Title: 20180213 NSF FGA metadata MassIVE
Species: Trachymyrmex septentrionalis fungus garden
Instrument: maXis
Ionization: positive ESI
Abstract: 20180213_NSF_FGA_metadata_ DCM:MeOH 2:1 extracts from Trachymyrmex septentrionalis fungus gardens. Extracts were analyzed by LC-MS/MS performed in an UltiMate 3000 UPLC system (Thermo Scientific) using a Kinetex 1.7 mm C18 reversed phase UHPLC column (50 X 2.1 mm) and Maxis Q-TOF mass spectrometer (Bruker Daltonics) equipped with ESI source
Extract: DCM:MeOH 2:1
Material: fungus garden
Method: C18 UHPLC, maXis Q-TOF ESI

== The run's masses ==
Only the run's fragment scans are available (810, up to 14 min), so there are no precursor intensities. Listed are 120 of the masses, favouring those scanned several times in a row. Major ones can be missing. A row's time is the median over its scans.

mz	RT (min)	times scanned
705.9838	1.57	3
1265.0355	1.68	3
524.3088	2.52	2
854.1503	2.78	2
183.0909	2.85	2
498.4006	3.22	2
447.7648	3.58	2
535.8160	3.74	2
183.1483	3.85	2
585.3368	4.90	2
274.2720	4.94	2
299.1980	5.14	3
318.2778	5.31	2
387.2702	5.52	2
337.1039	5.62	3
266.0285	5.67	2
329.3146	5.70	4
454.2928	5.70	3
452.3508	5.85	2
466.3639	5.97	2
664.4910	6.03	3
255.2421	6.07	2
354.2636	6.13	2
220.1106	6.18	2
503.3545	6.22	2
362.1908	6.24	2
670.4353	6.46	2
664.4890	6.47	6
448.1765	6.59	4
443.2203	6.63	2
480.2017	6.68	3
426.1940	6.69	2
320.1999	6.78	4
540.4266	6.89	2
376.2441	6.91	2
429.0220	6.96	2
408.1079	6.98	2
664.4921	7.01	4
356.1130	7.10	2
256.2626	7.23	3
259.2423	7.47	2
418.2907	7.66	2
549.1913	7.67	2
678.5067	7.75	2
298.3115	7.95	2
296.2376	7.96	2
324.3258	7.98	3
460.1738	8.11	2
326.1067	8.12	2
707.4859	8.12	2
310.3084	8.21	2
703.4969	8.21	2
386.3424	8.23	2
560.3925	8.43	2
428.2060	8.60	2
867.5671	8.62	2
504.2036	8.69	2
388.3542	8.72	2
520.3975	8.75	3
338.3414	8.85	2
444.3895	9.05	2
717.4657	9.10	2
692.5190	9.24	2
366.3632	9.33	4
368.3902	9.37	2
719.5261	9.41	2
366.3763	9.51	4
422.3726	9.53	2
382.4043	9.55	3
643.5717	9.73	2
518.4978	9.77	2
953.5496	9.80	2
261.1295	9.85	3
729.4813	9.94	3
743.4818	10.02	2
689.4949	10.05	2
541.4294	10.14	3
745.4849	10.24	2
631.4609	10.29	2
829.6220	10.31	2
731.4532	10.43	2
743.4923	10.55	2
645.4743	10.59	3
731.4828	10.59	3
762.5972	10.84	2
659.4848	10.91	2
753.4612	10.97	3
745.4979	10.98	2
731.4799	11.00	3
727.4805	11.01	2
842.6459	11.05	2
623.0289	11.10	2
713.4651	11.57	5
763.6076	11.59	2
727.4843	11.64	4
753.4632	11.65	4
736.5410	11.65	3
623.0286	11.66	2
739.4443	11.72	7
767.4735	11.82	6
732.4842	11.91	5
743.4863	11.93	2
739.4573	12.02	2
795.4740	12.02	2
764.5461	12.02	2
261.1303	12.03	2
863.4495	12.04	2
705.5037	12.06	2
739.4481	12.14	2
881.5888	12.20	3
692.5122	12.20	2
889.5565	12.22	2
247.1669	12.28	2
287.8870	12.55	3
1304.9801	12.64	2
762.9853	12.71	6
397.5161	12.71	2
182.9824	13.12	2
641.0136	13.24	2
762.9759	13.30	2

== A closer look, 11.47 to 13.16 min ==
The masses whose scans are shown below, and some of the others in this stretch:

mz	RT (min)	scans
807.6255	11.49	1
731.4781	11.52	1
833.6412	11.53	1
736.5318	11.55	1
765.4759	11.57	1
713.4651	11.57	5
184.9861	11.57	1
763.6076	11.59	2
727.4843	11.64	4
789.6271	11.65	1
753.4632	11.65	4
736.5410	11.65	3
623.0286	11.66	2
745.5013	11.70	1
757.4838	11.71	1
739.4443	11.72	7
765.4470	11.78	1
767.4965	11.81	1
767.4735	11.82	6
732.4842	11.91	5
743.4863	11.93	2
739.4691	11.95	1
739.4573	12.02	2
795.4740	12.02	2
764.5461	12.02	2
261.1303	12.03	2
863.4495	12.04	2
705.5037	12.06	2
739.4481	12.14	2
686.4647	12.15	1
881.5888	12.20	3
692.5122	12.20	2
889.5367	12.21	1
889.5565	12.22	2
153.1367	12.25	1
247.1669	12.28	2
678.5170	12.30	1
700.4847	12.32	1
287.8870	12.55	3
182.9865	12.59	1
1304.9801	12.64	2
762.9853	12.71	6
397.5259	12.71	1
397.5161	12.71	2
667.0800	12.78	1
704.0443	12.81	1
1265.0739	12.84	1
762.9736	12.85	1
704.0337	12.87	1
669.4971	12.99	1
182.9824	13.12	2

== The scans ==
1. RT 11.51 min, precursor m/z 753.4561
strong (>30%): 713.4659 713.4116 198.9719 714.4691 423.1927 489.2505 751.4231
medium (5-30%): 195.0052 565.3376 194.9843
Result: Unknown.

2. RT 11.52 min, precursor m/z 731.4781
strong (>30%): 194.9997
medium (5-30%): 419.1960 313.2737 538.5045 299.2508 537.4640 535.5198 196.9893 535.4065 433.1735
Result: Best ion formula, uncertain: C37H73NaO10P+.
Annotated peaks:
- 313.2737 = C19H37O3+

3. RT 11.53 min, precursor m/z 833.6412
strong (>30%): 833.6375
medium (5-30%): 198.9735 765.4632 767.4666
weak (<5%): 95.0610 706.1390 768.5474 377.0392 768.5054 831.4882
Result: Low-mass fragments fit 95.0610 C5H7N2+.

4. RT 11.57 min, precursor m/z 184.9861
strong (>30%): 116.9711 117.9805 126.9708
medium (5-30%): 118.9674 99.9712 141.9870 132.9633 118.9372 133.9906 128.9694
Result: Likely inorganic or metal-containing ion.

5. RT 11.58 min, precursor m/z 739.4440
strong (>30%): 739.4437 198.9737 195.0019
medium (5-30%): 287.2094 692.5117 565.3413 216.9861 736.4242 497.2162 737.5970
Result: Best ion formula, uncertain: C38H69NaO10P+. A better scan would help confirm this.

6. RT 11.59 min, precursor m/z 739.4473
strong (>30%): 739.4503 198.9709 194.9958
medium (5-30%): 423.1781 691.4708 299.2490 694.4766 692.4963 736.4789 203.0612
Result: Best ion formula, uncertain: C38H69NaO10P+. A better scan would help confirm this.

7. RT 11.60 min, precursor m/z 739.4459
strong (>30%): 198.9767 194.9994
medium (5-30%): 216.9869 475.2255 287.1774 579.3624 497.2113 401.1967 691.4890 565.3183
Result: Best ion formula, uncertain: C38H69NaO10P+.
Annotated peaks:
- 198.9767 = C5H5NaO5P+
- 216.9869 = C5H7NaO6P+

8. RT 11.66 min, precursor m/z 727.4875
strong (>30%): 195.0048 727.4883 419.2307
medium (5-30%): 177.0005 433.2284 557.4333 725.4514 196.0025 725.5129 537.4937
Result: Best ion formula, uncertain: C38H73NaO9P+.

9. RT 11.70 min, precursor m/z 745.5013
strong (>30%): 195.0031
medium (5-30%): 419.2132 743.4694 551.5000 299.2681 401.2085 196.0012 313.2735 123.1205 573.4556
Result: Best ion formula, uncertain: C38H75NaO10P+.
Annotated peaks:
- 195.0031 = C3H9NaO6P+
- 313.2735 = C19H37O3+
- 419.2132 = C18H37NaO7P+

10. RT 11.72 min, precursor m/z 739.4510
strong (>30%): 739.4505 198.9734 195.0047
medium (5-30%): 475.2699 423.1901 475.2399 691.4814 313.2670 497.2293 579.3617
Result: Best ion formula, uncertain: C38H69NaO10P+.

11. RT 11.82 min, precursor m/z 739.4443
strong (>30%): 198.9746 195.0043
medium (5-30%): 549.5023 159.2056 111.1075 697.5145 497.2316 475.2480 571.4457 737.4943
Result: Best ion formula, uncertain: C38H69NaO10P+.
Annotated peaks:
- 198.9746 = C5H5NaO5P+
- 549.5023 = C37H66NaO+

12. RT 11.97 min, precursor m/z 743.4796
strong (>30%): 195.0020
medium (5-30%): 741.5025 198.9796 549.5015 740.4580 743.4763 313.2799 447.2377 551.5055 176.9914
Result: Best ion formula, uncertain: C38H73NaO10P+.
Annotated peaks:
- 176.9914 = C3H7NaO5P+
- 195.0020 = C3H9NaO6P+
- 198.9796 = C7H4O5P+
- 447.2377 = C18H40O10P+
- 551.5055 = C35H67O4+
- 743.4763 = C38H73NaO10P+ (precursor)

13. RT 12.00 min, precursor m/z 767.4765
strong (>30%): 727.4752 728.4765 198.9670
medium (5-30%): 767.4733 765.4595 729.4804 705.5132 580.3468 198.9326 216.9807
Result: Best ion formula, uncertain: C40H73NaO10P+. A better scan would help confirm this. Some main peaks are unassigned, so the spectrum may be mixed.

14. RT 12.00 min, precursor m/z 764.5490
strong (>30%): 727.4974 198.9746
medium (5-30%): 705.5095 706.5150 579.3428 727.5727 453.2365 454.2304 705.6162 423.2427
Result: Best ion formula, uncertain: C40H79NO10P+. This ion alone may not settle the call. Some main peaks are unassigned, so the spectrum may be mixed.

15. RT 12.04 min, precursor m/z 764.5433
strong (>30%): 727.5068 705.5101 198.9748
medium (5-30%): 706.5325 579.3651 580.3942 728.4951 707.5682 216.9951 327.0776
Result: Tentatively the lipid PS 34:0 (C40H78NO10P, [M+H]+).
Annotated peaks:
- 579.3651 = C29H56O9P+
- 580.3942 = C29H59NO8P+
- 705.5101 = C38H74O9P+ (loss of C2H5NO)
- 706.5325 = C38H77NO8P+ (loss of C2H2O2)

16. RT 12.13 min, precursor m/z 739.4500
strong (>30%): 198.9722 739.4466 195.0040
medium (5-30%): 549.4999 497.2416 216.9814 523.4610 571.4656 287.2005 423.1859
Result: Best ion formula, uncertain: C38H69NaO10P+.

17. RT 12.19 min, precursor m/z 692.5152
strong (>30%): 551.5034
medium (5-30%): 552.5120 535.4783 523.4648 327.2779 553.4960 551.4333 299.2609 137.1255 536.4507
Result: Tentatively the lipid PE 32:0 (C37H74NO8P, [M+H]+). A better scan would help confirm this.
Annotated peaks:
- 551.5034 = C35H67O4+

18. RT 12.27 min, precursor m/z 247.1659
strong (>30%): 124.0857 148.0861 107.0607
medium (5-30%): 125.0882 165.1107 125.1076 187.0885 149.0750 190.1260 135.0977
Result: The ion is C12H19N6+.
Annotated peaks:
- 107.0607 = C6H7N2+
- 124.0857 = C6H10N3+
- 125.1076 = C7H13N2+
- 148.0861 = C8H10N3+ (loss of C4H9N3)

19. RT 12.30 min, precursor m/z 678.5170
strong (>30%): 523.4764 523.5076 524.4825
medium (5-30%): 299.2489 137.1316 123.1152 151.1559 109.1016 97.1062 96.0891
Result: Low-mass fragments fit 109.1016 C8H13+.

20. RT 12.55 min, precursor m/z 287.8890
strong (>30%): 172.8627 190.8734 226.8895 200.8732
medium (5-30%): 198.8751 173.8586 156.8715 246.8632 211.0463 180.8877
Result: Best ion formula, uncertain: C4H5Cl2KNO5S+. Some main peaks are unassigned, so the spectrum may be mixed.

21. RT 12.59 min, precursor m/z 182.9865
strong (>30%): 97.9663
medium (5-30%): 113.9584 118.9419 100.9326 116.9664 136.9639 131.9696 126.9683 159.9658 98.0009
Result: Likely inorganic or metal-containing ion. A better scan would help confirm this.

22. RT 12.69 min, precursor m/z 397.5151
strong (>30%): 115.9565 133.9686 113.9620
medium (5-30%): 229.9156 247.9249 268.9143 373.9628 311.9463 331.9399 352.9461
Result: Likely inorganic or metal-containing ion. A better scan would help confirm this.

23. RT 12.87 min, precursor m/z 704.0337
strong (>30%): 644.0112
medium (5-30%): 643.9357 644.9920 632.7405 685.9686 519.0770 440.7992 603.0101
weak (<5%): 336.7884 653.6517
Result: Best ion formula, uncertain: C28H18NO21+.
Annotated peaks:
- 644.0112 = C26H14NO19+ (loss of C2H4O2)

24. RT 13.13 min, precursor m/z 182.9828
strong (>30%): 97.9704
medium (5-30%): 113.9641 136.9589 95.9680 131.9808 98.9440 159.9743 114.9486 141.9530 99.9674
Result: Likely inorganic or metal-containing ion. A better scan would help confirm this.

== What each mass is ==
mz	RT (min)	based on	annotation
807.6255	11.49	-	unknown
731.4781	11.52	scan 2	tentatively C37H73NaO10P+
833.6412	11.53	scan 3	unknown
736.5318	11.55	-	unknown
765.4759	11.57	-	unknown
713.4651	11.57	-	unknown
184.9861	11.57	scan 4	probably an inorganic or metal-containing ion
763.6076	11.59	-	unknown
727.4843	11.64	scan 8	tentatively C38H73NaO9P+
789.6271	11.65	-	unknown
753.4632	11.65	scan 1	unknown
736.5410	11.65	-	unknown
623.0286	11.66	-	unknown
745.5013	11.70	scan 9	tentatively C38H75NaO10P+
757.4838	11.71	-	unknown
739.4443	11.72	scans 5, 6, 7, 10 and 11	tentatively C38H69NaO10P+
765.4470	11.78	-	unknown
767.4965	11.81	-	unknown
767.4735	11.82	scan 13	tentatively C40H73NaO10P+ (the spectrum may be mixed)
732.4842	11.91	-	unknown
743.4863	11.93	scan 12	tentatively C38H73NaO10P+
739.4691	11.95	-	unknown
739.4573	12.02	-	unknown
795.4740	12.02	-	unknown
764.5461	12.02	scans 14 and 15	tentatively PS 34:0, C40H78NO10P [M+H]+
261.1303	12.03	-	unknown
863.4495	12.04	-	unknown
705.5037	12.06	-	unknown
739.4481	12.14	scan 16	tentatively C38H69NaO10P+
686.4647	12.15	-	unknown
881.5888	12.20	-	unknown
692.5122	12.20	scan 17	tentatively PE 32:0, C37H74NO8P [M+H]+
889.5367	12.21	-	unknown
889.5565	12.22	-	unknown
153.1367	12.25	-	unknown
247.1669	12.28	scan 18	C12H19N6+
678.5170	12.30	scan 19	unknown
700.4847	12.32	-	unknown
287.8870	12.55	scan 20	tentatively C4H5Cl2KNO5S+ (the spectrum may be mixed)
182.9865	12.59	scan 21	probably an inorganic or metal-containing ion
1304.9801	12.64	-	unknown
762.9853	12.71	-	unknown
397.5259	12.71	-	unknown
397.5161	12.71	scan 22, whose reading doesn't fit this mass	unknown
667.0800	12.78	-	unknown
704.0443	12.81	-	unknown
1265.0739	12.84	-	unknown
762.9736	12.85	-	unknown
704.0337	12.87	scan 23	tentatively C28H18NO21+
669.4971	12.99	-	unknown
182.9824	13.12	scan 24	probably an inorganic or metal-containing ion